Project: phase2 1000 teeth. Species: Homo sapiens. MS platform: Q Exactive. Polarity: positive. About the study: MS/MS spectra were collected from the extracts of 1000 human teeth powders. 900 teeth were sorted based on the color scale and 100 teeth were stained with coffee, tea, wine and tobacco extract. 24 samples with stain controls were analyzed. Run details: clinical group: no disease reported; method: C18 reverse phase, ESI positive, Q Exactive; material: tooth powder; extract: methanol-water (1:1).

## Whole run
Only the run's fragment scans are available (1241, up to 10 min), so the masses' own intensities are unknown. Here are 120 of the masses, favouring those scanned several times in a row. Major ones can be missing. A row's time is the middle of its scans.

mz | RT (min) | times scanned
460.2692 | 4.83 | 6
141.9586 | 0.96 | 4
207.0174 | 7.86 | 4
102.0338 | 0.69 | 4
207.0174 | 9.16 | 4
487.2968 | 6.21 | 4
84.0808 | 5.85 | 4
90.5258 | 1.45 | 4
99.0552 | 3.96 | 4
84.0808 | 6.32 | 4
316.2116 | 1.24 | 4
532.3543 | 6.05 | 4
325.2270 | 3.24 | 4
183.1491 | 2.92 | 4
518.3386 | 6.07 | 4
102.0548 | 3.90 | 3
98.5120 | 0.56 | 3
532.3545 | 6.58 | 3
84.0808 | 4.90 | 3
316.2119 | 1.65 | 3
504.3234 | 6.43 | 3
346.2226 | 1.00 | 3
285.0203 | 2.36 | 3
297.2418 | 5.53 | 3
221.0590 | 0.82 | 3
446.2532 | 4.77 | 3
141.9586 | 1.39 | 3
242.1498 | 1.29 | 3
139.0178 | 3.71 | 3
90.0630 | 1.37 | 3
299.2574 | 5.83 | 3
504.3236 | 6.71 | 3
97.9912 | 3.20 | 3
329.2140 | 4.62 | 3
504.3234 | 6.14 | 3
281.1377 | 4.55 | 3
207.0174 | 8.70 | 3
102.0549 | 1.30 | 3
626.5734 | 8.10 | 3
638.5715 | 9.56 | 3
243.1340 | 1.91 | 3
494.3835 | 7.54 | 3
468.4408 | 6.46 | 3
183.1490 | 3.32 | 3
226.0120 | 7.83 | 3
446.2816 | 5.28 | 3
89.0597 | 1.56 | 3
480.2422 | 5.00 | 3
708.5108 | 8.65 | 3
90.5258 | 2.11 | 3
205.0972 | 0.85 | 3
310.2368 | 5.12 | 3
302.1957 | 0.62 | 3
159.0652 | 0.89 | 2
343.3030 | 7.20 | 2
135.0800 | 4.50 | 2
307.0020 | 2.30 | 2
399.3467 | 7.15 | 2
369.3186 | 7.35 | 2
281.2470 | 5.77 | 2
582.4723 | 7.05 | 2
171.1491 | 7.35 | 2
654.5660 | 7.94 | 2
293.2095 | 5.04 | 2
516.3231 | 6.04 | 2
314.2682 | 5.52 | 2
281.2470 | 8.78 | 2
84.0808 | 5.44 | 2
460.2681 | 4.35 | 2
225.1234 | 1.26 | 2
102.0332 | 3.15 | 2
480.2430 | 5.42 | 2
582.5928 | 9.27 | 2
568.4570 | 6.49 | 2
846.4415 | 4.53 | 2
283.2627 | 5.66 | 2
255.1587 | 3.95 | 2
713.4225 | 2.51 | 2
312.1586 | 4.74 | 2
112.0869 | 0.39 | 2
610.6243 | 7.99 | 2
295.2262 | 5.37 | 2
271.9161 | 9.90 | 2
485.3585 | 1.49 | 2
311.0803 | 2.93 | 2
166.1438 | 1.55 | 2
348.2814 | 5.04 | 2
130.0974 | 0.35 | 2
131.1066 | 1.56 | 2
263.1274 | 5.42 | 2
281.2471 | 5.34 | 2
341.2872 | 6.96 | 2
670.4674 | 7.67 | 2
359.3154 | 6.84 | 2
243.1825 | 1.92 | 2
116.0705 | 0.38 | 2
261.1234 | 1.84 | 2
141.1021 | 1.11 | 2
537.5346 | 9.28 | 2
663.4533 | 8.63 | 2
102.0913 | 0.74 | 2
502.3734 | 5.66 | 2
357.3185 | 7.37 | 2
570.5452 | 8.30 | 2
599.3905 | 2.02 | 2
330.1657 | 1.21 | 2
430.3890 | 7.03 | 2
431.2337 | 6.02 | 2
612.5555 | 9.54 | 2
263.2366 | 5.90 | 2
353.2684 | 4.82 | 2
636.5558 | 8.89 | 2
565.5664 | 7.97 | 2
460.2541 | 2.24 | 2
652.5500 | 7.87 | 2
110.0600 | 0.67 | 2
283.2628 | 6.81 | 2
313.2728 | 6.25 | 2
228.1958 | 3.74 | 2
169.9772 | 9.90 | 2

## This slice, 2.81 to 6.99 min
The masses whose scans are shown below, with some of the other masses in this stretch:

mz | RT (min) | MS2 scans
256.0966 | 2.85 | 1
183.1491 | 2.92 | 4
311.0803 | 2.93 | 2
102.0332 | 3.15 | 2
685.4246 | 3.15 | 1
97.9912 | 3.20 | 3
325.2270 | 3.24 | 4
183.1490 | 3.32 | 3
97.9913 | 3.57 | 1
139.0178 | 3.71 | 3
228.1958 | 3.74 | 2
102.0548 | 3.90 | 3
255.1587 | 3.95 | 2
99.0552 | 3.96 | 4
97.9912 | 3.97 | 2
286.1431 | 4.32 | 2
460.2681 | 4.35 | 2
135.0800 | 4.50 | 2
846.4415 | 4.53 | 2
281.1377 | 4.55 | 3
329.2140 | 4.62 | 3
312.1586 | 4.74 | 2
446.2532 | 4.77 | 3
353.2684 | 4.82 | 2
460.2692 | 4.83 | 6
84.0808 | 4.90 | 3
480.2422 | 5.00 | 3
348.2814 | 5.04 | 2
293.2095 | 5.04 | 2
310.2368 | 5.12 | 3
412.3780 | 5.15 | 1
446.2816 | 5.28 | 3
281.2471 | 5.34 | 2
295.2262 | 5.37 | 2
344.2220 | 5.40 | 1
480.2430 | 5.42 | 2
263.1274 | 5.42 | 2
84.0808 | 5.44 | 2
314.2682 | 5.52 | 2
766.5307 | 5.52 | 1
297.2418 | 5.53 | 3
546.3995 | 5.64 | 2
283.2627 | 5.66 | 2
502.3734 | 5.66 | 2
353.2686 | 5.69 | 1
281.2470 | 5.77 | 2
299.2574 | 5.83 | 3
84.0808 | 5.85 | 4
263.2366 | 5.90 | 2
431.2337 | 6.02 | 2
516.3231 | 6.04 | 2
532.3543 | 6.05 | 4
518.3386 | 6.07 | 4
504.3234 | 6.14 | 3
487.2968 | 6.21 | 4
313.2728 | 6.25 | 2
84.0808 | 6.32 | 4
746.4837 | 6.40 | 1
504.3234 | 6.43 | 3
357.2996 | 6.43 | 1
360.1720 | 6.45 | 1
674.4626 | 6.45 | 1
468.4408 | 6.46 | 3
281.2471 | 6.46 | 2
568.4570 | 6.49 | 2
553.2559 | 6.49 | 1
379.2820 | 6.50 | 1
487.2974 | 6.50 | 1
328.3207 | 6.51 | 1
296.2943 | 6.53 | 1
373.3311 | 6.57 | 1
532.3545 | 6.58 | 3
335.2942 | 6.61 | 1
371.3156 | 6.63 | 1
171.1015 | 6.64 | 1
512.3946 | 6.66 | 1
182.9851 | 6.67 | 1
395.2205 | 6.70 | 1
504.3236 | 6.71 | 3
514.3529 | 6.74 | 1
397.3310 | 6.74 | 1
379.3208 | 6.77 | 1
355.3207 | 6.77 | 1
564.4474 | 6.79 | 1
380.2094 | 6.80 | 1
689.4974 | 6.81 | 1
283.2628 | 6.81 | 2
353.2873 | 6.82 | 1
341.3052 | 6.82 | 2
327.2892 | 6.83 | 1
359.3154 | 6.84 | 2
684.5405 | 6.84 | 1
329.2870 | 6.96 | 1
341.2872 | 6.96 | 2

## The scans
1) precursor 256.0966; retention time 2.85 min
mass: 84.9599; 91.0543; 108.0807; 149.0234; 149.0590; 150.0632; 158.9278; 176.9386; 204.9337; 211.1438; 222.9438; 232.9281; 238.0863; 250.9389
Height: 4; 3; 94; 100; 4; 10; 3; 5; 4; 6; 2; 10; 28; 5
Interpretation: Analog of Ftaxilide (Cc1cccc(C)c1NC(=O)c1ccccc1C(=O)O); mass difference -14.0157, -CH2. 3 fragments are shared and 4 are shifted. That gives C15H13NO3 ([M+H]+). The link is tentative.
Assigned peaks:
- 91.0543 = C7H7+
- 108.0807 = C7H10N+
- 149.0234 = C8H5O3+
- 238.0863 = C15H12NO2+

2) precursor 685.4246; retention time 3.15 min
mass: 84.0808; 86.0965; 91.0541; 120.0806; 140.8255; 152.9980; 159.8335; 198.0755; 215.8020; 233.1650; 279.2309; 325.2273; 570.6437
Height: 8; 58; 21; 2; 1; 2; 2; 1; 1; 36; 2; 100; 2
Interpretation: Small ions: 91.0541 C7H7+, 86.0965 C5H12N+, 84.0808 C5H10N+. Candidate ion formulas, none certain: C35H61N2O11+, score 0.17.

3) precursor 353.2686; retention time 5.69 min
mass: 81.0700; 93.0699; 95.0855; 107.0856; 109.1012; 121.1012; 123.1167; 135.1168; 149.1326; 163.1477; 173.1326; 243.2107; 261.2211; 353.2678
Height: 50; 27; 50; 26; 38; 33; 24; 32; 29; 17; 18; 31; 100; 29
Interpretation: Lipid MG 18:3 (C21H36O4, [M+H]+); chains and positions are not fixed. Confidence 0.93.
Assigned peaks:
- 81.0700 = C6H9+
- 93.0699 = C7H9+
- 95.0855 = C7H11+
- 107.0856 = C8H11+
- 109.1012 = C8H13+
- 121.1012 = C9H13+
- 123.1167 = C9H15+
- 135.1168 = C10H15+
- 149.1326 = C11H17+
- 163.1477 = C12H19+
- 173.1326 = C13H17+
- 243.2107 = C18H27+
- 261.2211 = C18H29O+
- 353.2678 = C21H37O4+ (precursor)

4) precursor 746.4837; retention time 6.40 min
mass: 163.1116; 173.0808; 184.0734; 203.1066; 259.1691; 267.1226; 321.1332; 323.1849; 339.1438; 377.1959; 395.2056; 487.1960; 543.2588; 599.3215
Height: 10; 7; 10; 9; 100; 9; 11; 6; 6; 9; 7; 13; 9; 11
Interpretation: Likely formula C42H64O10 ([M+NH4]+, ion C42H68NO10+). Confidence 0.86. Likely class: Benzene and substituted derivatives.
Chance of each structure for C42H64O10 [M+NH4]+:
- 0.06 CC(C)(C)c1cc(CCC(=O)OCC(CO)(COC(=O)CCO)COC(=O)CCc2cc(C(C)(C)C)c(O)c(C(C)(C)C)c2)cc(C(C)(C)C)c1O (in silico)
- 0.06 CC(C)(C)c1cc(CCC(=O)OCC(CO)(COCCC(=O)O)COC(=O)CCc2cc(C(C)(C)C)c(O)c(C(C)(C)C)c2)cc(C(C)(C)C)c1O (in silico)
- 0.88 something else
Assigned peaks:
- 163.1116 = C11H15O+
- 173.0808 = C8H13O4+
- 203.1066 = C13H15O2+
- 259.1691 = C17H23O2+
- 267.1226 = C14H19O5+
- 321.1332 = C17H21O6+
- 323.1849 = C18H27O5+
- 339.1438 = C17H23O7+
- 377.1959 = C21H29O6+
- 395.2056 = C21H31O7+

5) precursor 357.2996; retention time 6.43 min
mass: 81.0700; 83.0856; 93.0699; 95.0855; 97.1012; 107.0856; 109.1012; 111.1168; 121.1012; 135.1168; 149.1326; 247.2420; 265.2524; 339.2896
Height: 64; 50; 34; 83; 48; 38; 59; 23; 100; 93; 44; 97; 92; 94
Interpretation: Lipid MG 18:1 (C21H40O4, [M+H]+), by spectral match. Double-bond position and branching are not determined. Compound class: monoacylglycerol.
Assigned peaks:
- 81.0700 = C6H9+
- 83.0856 = C6H11+
- 93.0699 = C7H9+
- 95.0855 = C7H11+
- 97.1012 = C7H13+
- 107.0856 = C8H11+
- 109.1012 = C8H13+
- 111.1168 = C8H15+
- 121.1012 = C9H13+
- 135.1168 = C10H15+
- 149.1326 = C11H17+
- 247.2420 = C18H31+
- 265.2524 = C18H33O+
- 339.2896 = C21H39O3+

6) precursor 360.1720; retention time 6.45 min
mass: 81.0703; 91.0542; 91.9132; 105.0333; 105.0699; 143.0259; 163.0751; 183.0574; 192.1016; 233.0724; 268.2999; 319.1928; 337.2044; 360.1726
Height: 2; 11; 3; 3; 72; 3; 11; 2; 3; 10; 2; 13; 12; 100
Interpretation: Small ions: 105.0699 C8H9+, 91.0542 C7H7+. Candidate ion formulas, none certain: C20H27NO3P+, score 0.43; C21H27ClNO2+, score 0.12.

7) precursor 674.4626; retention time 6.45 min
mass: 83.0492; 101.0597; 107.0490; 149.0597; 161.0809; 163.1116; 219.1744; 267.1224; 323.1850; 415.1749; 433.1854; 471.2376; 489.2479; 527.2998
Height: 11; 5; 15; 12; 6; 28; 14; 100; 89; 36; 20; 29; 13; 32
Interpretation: [M+NH4]+ of C39H60O8, probably CC(C)(C)c1cc(CCC(=O)OCC(CO)(CO)COC(=O)CCc2cc(C(C)(C)C)c(O)c(C(C)(C)C)c2)cc(C(C)(C)C)c1O. Confidence 0.77. Likely class: Benzene and substituted derivatives.
Chance of each structure for C39H60O8 [M+NH4]+:
- 0.77 CC(C)(C)c1cc(CCC(=O)OCC(CO)(CO)COC(=O)CCc2cc(C(C)(C)C)c(O)c(C(C)(C)C)c2)cc(C(C)(C)C)c1O
- 0.23 something else
Assigned peaks:
- 83.0492 = C5H7O+
- 101.0597 = C5H9O2+
- 107.0490 = C7H7O+ hydroxybenzyl
- 149.0597 = C9H9O2+
- 161.0809 = C7H13O4+
- 163.1116 = C11H15O+
- 219.1744 = C15H23O+
- 267.1224 = C14H19O5+
- 323.1850 = C18H27O5+
- 433.1854 = C23H29O8+
- 489.2479 = C27H37O8+

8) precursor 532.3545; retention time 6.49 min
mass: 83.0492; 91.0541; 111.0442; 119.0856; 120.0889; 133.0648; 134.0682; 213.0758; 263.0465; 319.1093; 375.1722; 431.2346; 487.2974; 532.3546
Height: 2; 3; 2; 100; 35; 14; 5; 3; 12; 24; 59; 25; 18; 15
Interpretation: Mass differences fit C2H7N to 487.2974. Small ions: 119.0856 C9H11+.

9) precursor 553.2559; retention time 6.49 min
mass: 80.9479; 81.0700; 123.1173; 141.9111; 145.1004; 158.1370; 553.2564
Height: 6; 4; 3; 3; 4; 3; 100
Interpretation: Ion formula probably C34H34N4NaO2+. Another ion of the same compound would help confirm this.

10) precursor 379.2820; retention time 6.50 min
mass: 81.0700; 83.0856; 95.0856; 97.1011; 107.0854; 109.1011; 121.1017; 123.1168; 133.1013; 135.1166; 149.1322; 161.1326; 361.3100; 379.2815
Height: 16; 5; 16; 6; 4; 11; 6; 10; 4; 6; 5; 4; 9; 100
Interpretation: Appears at about the same time as scan 5, and together they fit one molecule, C21H40O4, as [M+H]+ there and [M+Na]+ here. From this scan alone: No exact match. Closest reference: DG 20:1 ([M+H-H2O]+ 381.2999), shifted by -2.0157 (-H2). (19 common, 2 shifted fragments) That gives C23H39O4+. The scaffold is a hypothesis.
Assigned peaks:
- 81.0700 = C6H9+
- 83.0856 = C6H11+
- 95.0856 = C7H11+
- 97.1011 = C7H13+
- 107.0854 = C8H11+
- 109.1011 = C8H13+
- 121.1017 = C9H13+
- 123.1168 = C9H15+
- 133.1013 = C10H13+
- 135.1166 = C10H15+
- 149.1322 = C11H17+
- 161.1326 = C12H17+
- 379.2815 = C23H39O4+ (precursor)

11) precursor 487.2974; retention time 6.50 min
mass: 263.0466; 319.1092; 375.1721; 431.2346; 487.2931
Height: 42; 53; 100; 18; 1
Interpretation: [M+H]+ of C29H43O4P; best candidate, uncertain: CC(C)(C)c1cc2c(c(C(C)(C)C)c1)OP(=O)(O)Oc1c(cc(C(C)(C)C)cc1C(C)(C)C)C2. Confidence 0.54. Likely class: Organic phosphoric acids and derivatives.
Chance of each structure for C29H43O4P [M+H]+:
- 0.54 CC(C)(C)c1cc2c(c(C(C)(C)C)c1)OP(=O)(O)Oc1c(cc(C(C)(C)C)cc1C(C)(C)C)C2
- 0.04 CC(C)(C)c1ccc2c(C(C)(C)C)c1Cc1c(C(C)(C)C)ccc(c1C(C)(C)C)OP(=O)(O)O2
- 0.04 COP1(=O)Oc2c(cc(C(C)(C)C)cc2C(C)(C)C)-c2cc(C(C)(C)C)cc(C(C)(C)C)c2O1
- 0.04 CC(C)(C)c1cc2c(c(C(C)(C)C)c1)Cc1c(cc(C(C)(C)C)cc1C(C)(C)C)OP(=O)(O)O2
- 0.34 something else
Assigned peaks:
- 263.0466 = C13H12O4P+
- 319.1092 = C17H20O4P+
- 375.1721 = C21H28O4P+
- 431.2346 = C25H36O4P+
- 487.2931 = C29H44O4P+ (precursor)

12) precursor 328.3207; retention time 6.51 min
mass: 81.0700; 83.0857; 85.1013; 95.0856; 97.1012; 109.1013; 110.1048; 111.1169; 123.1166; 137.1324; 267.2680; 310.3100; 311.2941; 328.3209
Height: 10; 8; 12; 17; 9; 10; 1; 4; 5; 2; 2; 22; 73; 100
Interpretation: [M+H]+ of C20H41NO2; probably NAE 18:0, CCCCCCCCCCCCCCCCCC(=O)NCCO or a near isomer. Confidence 0.82. Likely class: Organonitrogen compounds.
Assigned peaks:
- 81.0700 = C6H9+
- 83.0857 = C6H11+
- 85.1013 = C6H13+
- 95.0856 = C7H11+
- 97.1012 = C7H13+
- 109.1013 = C8H13+
- 111.1169 = C8H15+
- 123.1166 = C9H15+
- 310.3100 = C20H40NO+
- 311.2941 = C20H39O2+
- 328.3209 = C20H42NO2+ (precursor)

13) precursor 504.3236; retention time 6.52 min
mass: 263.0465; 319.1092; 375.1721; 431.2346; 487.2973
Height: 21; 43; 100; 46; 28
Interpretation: Appears at about the same time as scan 11, and the two masses fit one molecule, C29H43O4P, as [M+H]+ there and [M+NH4]+ here. [M+NH4]+ of C29H43O4P; best candidate, uncertain: CC(C)(C)c1cc2c(c(C(C)(C)C)c1)OP(=O)(O)Oc1c(cc(C(C)(C)C)cc1C(C)(C)C)C2. Confidence 0.63.
Chance of each structure for C29H43O4P [M+NH4]+:
- 0.63 CC(C)(C)c1cc2c(c(C(C)(C)C)c1)OP(=O)(O)Oc1c(cc(C(C)(C)C)cc1C(C)(C)C)C2
- 0.37 something else
Assigned peaks:
- 263.0465 = C13H12O4P+
- 319.1092 = C17H20O4P+
- 375.1721 = C21H28O4P+
- 431.2346 = C25H36O4P+
- 487.2973 = C29H44O4P+

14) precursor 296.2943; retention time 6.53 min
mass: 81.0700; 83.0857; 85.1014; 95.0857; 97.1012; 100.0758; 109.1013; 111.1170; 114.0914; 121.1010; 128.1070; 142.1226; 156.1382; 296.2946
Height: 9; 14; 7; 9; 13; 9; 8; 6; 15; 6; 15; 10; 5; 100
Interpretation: Likely formula C19H37NO ([M+H]+, ion C19H38NO+). Confidence 0.79.
Assigned peaks:
- 81.0700 = C6H9+
- 83.0857 = C6H11+
- 85.1014 = C6H13+
- 95.0857 = C7H11+
- 97.1012 = C7H13+
- 100.0758 = C5H10NO+
- 109.1013 = C8H13+
- 111.1170 = C8H15+
- 114.0914 = C6H12NO+
- 121.1010 = C9H13+
- 128.1070 = C7H14NO+
- 142.1226 = C8H16NO+
- 156.1382 = C9H18NO+
- 296.2946 = C19H38NO+ (precursor)

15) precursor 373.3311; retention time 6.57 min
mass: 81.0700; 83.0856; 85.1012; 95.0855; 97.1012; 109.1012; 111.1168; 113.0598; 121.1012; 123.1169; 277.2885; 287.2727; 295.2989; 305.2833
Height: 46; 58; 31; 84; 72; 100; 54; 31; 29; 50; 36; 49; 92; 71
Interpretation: Likely formula C22H44O4 ([M+H]+, ion C22H45O4+). Confidence 1.00. Likely class: Fatty Acyls.
Assigned peaks:
- 81.0700 = C6H9+
- 83.0856 = C6H11+
- 85.1012 = C6H13+
- 95.0855 = C7H11+
- 97.1012 = C7H13+
- 109.1012 = C8H13+
- 111.1168 = C8H15+
- 113.0598 = C6H9O2+
- 121.1012 = C9H13+
- 123.1169 = C9H15+
- 277.2885 = C20H37+
- 287.2727 = C21H35+
- 295.2989 = C20H39O+
- 305.2833 = C21H37O+

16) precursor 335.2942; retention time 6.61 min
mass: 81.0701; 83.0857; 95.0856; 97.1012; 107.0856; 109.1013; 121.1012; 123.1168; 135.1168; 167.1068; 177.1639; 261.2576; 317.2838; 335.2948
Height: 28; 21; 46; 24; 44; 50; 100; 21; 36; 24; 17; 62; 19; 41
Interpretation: Ion formula C22H39O2+; adduct and structure open. Confidence 1.00.
Assigned peaks:
- 81.0701 = C6H9+
- 83.0857 = C6H11+
- 95.0856 = C7H11+
- 97.1012 = C7H13+
- 107.0856 = C8H11+
- 109.1013 = C8H13+
- 121.1012 = C9H13+
- 123.1168 = C9H15+
- 135.1168 = C10H15+
- 167.1068 = C10H15O2+
- 177.1639 = C13H21+
- 261.2576 = C19H33+
- 317.2838 = C22H37O+
- 335.2948 = C22H39O2+ (precursor)

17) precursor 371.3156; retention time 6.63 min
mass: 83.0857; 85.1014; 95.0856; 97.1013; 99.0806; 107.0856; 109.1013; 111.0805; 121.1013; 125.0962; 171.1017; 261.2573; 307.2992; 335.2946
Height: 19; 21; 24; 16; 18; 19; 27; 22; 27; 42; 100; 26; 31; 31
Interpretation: Likely formula C22H42O4 ([M+H]+, ion C22H43O4+). Confidence 0.90.
Assigned peaks:
- 83.0857 = C6H11+
- 85.1014 = C6H13+
- 95.0856 = C7H11+
- 97.1013 = C7H13+
- 99.0806 = C6H11O+
- 107.0856 = C8H11+
- 109.1013 = C8H13+
- 111.0805 = C7H11O+
- 121.1013 = C9H13+
- 125.0962 = C8H13O+
- 171.1017 = C9H15O3+
- 261.2573 = C19H33+
- 307.2992 = C21H39O+
- 335.2946 = C22H39O2+

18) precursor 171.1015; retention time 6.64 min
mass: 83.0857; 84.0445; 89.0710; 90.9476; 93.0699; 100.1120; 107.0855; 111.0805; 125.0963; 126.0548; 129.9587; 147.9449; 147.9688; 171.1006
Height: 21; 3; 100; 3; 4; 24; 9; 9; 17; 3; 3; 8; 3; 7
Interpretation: Ion formula C9H15O3+; adduct and structure open. A better scan would help confirm this.

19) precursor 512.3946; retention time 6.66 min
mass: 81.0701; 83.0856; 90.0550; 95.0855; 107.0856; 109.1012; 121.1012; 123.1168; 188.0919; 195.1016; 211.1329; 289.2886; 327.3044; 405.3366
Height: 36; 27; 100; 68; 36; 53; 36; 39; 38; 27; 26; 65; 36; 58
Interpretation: Ion formula probably C29H54NO6+. Confidence 0.53.
Assigned peaks:
- 81.0701 = C6H9+
- 83.0856 = C6H11+
- 90.0550 = C3H8NO2+
- 95.0855 = C7H11+
- 107.0856 = C8H11+
- 109.1012 = C8H13+
- 121.1012 = C9H13+
- 123.1168 = C9H15+
- 188.0919 = C8H14NO4+
- 195.1016 = C11H15O3+
- 211.1329 = C12H19O3+
- 289.2886 = C21H37+
- 405.3366 = C26H45O3+

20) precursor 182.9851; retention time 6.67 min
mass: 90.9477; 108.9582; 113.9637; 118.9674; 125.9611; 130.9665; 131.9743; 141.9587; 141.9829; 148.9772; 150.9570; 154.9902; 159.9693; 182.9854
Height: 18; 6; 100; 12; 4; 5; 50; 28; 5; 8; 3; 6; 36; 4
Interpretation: Likely iron adduct ion: FeC5H7N2O2+. Confidence 0.91.

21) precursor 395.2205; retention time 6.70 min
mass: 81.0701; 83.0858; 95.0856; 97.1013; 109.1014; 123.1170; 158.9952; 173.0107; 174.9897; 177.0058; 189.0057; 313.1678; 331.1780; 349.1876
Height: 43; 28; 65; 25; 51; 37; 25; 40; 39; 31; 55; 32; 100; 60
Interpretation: Small ions: 123.1170 C9H15+, 109.1014 C8H13+, 97.1013 C7H13+, 95.0856 C7H11+, 83.0858 C6H11+, 81.0701 C6H9+.

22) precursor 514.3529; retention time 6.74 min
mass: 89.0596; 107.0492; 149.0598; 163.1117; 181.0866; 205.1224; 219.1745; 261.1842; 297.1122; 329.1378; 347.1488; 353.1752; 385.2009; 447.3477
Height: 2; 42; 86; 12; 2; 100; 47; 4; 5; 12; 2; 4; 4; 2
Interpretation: Likely formula C31H44O5 ([M+NH4]+, ion C31H48NO5+). Confidence 0.88.
Chance of each structure for C31H44O5 [M+NH4]+:
- 0.15 Cc1cc(CCC(=O)O)cc(C(C)(C)C)c1OC(=O)CCc1cc(C(C)(C)C)c(O)c(C(C)(C)C)c1
- 0.85 something else
Assigned peaks:
- 107.0492 = C7H7O+
- 149.0598 = C9H9O2+
- 163.1117 = C11H15O+
- 205.1224 = C13H17O2+
- 219.1745 = C15H23O+
- 329.1378 = C19H21O5+
- 385.2009 = C23H29O5+

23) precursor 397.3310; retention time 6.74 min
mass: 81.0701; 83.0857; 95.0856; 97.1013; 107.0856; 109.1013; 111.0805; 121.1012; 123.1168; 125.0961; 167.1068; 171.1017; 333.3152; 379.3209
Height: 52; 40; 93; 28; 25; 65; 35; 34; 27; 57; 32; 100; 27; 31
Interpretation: Mass differences fit H2O to 379.3209, CH2O2 + H2O to 333.3152. Small ions: 171.1017 C9H15O3+, 125.0961 C8H13O+, 123.1168 C9H15+, 121.1012 C9H13+, 111.0805 C7H11O+, 109.1013 C8H13+, 107.0856 C8H11+, 97.1013 C7H13+, 95.0856 C7H11+, 83.0857 C6H11+, 81.0701 C6H9+.

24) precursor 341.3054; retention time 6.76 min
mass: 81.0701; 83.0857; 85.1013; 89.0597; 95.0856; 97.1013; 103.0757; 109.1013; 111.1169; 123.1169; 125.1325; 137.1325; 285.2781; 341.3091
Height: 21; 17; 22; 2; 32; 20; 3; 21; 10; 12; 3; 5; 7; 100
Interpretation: Candidate ion formulas, none certain: C21H41O3+, score 0.69. Under C21H41O3+: assigned product ions: 285.2781 C18H37O2+, 137.1325 C10H17+, 125.1325 C9H17+, 123.1169 C9H15+, 111.1169 C8H15+, 109.1013 C8H13+, 103.0757 C5H11O2+, 97.1013 C7H13+, 95.0856 C7H11+, 85.1013 C6H13+, 83.0857 C6H11+, 81.0701 C6H9+.

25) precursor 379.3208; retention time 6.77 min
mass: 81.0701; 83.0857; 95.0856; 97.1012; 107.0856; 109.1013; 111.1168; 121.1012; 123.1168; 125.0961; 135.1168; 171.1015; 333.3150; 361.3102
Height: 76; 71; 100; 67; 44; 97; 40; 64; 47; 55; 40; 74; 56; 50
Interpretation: Ion formula C24H43O3+; adduct and structure open. Confidence 0.94.
Assigned peaks:
- 81.0701 = C6H9+
- 83.0857 = C6H11+
- 95.0856 = C7H11+
- 97.1012 = C7H13+
- 107.0856 = C8H11+
- 109.1013 = C8H13+
- 111.1168 = C8H15+
- 121.1012 = C9H13+
- 123.1168 = C9H15+
- 125.0961 = C8H13O+
- 135.1168 = C10H15+
- 171.1015 = C9H15O3+
- 333.3150 = C23H41O+
- 361.3102 = C24H41O2+

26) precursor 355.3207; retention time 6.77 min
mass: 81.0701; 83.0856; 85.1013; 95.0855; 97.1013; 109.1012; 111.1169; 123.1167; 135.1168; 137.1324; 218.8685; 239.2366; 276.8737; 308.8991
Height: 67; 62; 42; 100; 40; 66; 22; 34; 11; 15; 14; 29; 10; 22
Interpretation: Likely formula C22H42O3 ([M+H]+, ion C22H43O3+). Confidence 0.80.
Assigned peaks:
- 81.0701 = C6H9+
- 83.0856 = C6H11+
- 85.1013 = C6H13+
- 95.0855 = C7H11+
- 97.1013 = C7H13+
- 109.1012 = C8H13+
- 111.1169 = C8H15+
- 123.1167 = C9H15+
- 135.1168 = C10H15+
- 137.1324 = C10H17+
- 239.2366 = C16H31O+

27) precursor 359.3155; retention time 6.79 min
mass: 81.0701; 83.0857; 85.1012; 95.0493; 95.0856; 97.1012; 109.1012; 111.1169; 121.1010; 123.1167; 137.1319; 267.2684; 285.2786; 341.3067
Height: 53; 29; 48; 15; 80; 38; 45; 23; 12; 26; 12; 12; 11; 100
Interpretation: Probably MG 18:0, C21H42O4, as [M+H]+. Confidence 0.78.
Assigned peaks:
- 81.0701 = C6H9+
- 83.0857 = C6H11+
- 85.1012 = C6H13+
- 95.0493 = C6H7O+
- 95.0856 = C7H11+
- 97.1012 = C7H13+
- 109.1012 = C8H13+
- 111.1169 = C8H15+
- 121.1010 = C9H13+
- 123.1167 = C9H15+
- 137.1319 = C10H17+
- 267.2684 = C18H35O+
- 285.2786 = C18H37O2+

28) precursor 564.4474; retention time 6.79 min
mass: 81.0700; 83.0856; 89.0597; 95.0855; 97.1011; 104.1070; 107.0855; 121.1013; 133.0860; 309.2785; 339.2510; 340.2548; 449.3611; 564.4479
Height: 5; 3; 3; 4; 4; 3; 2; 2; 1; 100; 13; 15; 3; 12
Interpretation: [M+NH4]+ of C30H58O8; probably CCCCCCCCC=CCCCCCCCC(=O)OCCOCCOCCOCCOCCOCCO or a near isomer. Confidence 0.74. Likely class: Fatty Acyls.
Assigned peaks:
- 81.0700 = C6H9+
- 97.1011 = C7H13+
- 309.2785 = C20H37O2+
- 564.4479 = C30H62NO8+ (precursor)

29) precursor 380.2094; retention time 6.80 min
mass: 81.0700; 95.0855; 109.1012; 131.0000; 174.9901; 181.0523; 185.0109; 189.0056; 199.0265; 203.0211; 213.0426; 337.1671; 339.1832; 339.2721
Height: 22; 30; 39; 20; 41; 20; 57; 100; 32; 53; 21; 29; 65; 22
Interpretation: Likely metal adduct ion. A better scan would help confirm this. Confidence 0.85.

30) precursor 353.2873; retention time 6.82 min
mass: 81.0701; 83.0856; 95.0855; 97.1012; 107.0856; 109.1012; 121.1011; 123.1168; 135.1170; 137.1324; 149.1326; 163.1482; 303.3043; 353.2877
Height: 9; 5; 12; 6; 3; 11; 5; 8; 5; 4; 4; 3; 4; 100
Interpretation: Small ions: 163.1482 C12H19+, 149.1326 C11H17+, 137.1324 C10H17+, 135.1170 C10H15+, 123.1168 C9H15+, 121.1011 C9H13+, 109.1012 C8H13+, 107.0856 C8H11+, 97.1012 C7H13+, 95.0855 C7H11+, 83.0856 C6H11+, 81.0701 C6H9+. Candidate ion formulas, none certain: C22H41OS+, score 0.30.

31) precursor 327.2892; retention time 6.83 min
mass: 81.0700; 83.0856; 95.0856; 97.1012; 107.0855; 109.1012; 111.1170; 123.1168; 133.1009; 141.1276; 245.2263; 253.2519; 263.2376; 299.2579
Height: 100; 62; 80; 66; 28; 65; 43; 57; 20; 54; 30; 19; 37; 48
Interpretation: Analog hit: FA 18:2 ethyl ester | [M+H]+ | delta +18.0106 | +H2O. 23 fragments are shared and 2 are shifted. Ion formula C20H39O3+. The formula is firmer than the structure.
Assigned peaks:
- 81.0700 = C6H9+
- 83.0856 = C6H11+
- 95.0856 = C7H11+
- 97.1012 = C7H13+
- 107.0855 = C8H11+
- 109.1012 = C8H13+
- 111.1170 = C8H15+
- 123.1168 = C9H15+
- 133.1009 = C10H13+
- 141.1276 = C9H17O+
- 245.2263 = C18H29+
- 263.2376 = C18H31O+

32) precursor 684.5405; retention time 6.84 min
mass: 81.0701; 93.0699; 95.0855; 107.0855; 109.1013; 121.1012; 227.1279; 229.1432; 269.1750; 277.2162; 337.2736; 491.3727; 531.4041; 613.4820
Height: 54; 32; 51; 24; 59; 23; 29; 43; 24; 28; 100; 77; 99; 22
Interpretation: Small ions: 121.1012 C9H13+, 109.1013 C8H13+, 107.0855 C8H11+, 95.0855 C7H11+, 93.0699 C7H9+, 81.0701 C6H9+.

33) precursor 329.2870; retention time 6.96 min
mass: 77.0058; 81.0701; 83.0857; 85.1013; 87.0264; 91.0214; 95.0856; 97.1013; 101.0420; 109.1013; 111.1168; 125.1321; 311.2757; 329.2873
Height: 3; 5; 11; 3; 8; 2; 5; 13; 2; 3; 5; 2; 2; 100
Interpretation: Likely formula C20H40OS ([M+H]+, ion C20H41OS+). Confidence 0.75.
Assigned peaks:
- 77.0058 = C2H5OS+
- 81.0701 = C6H9+
- 83.0857 = C6H11+
- 85.1013 = C6H13+
- 87.0264 = C4H7S+
- 91.0214 = C3H7OS+
- 95.0856 = C7H11+
- 97.1013 = C7H13+
- 101.0420 = C5H9S+
- 109.1013 = C8H13+
- 111.1168 = C8H15+
- 125.1321 = C9H17+
- 311.2757 = C20H39S+
- 329.2873 = C20H41OS+ (precursor)

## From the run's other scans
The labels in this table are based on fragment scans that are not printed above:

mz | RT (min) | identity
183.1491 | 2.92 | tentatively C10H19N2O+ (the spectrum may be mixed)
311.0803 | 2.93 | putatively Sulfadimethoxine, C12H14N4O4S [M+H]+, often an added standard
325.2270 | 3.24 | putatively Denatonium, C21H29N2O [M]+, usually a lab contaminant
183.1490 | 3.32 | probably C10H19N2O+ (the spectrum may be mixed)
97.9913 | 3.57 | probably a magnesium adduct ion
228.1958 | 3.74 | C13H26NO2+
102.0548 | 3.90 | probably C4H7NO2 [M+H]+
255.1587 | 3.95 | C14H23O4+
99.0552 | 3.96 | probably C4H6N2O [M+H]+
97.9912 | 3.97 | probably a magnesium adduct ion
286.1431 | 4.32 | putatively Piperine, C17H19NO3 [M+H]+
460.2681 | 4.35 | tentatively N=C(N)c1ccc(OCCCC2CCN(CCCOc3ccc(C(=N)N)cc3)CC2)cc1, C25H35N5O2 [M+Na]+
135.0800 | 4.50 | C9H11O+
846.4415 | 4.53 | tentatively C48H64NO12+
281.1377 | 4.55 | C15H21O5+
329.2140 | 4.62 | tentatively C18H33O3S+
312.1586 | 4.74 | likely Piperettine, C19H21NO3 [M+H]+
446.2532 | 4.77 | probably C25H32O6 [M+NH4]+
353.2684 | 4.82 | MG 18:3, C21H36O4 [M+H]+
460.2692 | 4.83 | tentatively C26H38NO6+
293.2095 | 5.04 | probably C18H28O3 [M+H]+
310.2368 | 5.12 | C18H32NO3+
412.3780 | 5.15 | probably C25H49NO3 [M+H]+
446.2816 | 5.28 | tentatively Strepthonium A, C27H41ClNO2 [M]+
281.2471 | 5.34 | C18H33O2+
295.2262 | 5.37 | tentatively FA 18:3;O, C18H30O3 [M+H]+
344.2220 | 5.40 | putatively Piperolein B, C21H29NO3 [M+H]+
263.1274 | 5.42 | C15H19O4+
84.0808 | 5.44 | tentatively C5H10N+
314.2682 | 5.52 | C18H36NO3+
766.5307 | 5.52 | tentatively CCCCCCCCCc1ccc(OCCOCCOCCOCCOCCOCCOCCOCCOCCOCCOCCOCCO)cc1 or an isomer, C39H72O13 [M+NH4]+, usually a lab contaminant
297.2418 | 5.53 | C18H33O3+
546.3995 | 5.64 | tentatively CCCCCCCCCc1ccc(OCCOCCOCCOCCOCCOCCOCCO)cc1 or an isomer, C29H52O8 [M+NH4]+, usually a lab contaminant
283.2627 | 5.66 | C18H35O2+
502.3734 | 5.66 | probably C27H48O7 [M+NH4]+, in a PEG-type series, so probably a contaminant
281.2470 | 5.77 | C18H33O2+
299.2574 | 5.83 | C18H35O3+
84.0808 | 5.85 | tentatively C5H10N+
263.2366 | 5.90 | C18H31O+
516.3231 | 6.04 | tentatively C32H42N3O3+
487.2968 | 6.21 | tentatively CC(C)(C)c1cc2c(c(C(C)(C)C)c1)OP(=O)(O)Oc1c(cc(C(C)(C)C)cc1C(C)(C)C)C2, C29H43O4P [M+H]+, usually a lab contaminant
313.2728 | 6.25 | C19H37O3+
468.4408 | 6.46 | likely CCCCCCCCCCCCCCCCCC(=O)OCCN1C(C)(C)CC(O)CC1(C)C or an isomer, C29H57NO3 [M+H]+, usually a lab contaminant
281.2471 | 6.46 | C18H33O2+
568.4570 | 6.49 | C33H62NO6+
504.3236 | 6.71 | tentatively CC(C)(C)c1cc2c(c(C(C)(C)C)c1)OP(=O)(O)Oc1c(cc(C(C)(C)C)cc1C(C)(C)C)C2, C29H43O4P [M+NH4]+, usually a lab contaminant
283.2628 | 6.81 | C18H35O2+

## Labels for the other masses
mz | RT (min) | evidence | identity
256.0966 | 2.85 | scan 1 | probably C15H13NO3 [M+H]+
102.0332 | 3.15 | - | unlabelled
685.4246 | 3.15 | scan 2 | unlabelled
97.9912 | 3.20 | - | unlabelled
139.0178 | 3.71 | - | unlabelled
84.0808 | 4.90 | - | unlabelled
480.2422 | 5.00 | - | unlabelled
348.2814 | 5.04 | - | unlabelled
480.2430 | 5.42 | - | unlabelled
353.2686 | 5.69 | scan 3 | MG 18:3, C21H36O4 [M+H]+
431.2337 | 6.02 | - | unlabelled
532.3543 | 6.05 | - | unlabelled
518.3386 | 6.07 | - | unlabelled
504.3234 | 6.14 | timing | probably [M+NH4]+ of the molecule that gives 487.2968 (C29H43O4P), usually a lab contaminant
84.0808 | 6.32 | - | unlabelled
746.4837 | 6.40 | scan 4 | probably C42H64O10 [M+NH4]+
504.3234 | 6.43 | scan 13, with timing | probably [M+NH4]+ of the molecule that gives 487.2974 (C29H43O4P), usually a lab contaminant
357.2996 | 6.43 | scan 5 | putatively MG 18:1, C21H40O4 [M+H]+
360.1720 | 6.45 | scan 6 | unlabelled
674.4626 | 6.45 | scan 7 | likely CC(C)(C)c1cc(CCC(=O)OCC(CO)(CO)COC(=O)CCc2cc(C(C)(C)C)c(O)c(C(C)(C)C)c2)cc(C(C)(C)C)c1O, C39H60O8 [M+NH4]+, usually a lab contaminant
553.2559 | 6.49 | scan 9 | tentatively C34H34N4NaO2+
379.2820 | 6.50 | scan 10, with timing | C23H39O4+, though it may just be [M+Na]+ of the molecule that gives 357.2996 (putatively MG 18:1)
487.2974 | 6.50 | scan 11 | tentatively CC(C)(C)c1cc2c(c(C(C)(C)C)c1)OP(=O)(O)Oc1c(cc(C(C)(C)C)cc1C(C)(C)C)C2, C29H43O4P [M+H]+, usually a lab contaminant
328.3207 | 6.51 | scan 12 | likely NAE 18:0 or an isomer, C20H41NO2 [M+H]+
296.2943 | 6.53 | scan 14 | probably C19H37NO [M+H]+
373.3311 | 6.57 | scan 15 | probably C22H44O4 [M+H]+
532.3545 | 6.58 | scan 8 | unlabelled
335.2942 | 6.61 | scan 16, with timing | probably [M+H-2H2O]+ of the molecule that gives 371.3156 (C22H42O4)
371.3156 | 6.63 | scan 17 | probably C22H42O4 [M+H]+
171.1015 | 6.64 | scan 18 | probably C9H15O3+
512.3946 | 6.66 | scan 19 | tentatively C29H54NO6+
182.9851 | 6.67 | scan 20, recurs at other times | probably an iron adduct ion (perhaps background, or a peak's tail)
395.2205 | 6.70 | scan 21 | unlabelled
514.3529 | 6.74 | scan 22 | probably C31H44O5 [M+NH4]+
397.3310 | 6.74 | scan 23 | unlabelled
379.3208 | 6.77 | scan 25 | C24H43O3+
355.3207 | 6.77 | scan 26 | probably C22H42O3 [M+H]+
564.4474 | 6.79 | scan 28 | likely CCCCCCCCC=CCCCCCCCC(=O)OCCOCCOCCOCCOCCOCCO or an isomer, C30H58O8 [M+NH4]+, usually a lab contaminant
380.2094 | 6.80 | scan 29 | probably a metal adduct ion
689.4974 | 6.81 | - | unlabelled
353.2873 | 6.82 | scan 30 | unlabelled
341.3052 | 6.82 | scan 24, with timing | probably [M+H-H2O]+ of the molecule that gives 359.3154 (likely MG 18:0)
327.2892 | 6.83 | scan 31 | C20H39O3+
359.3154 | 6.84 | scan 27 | likely MG 18:0, C21H42O4 [M+H]+
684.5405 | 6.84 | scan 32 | unlabelled
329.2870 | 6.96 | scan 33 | probably C20H40OS [M+H]+
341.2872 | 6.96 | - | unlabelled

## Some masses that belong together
- At 6.21 min, 2 masses probably come from one molecule, tentatively CC(C)(C)c1cc2c(c(C(C)(C)C)c1)OP(=O)(O)Oc1c(cc(C(C)(C)C)cc1C(C)(C)C)C2 (C29H43O4P), usually a lab contaminant: 487.2968 [M+H]+ and 504.3234 [M+NH4]+.
- At 6.50 min, 2 masses probably come from one molecule, tentatively CC(C)(C)c1cc2c(c(C(C)(C)C)c1)OP(=O)(O)Oc1c(cc(C(C)(C)C)cc1C(C)(C)C)C2 (C29H43O4P), usually a lab contaminant: 487.2974 [M+H]+ and 504.3234 [M+NH4]+.
- At 6.63 min, 2 masses probably come from one molecule, C22H42O4: 371.3156 [M+H]+ and 335.2942 [M+H-2H2O]+.
- At 6.84 min, 2 masses probably come from one molecule, likely MG 18:0 (C21H42O4): 359.3154 [M+H]+ and 341.3052 [M+H-H2O]+.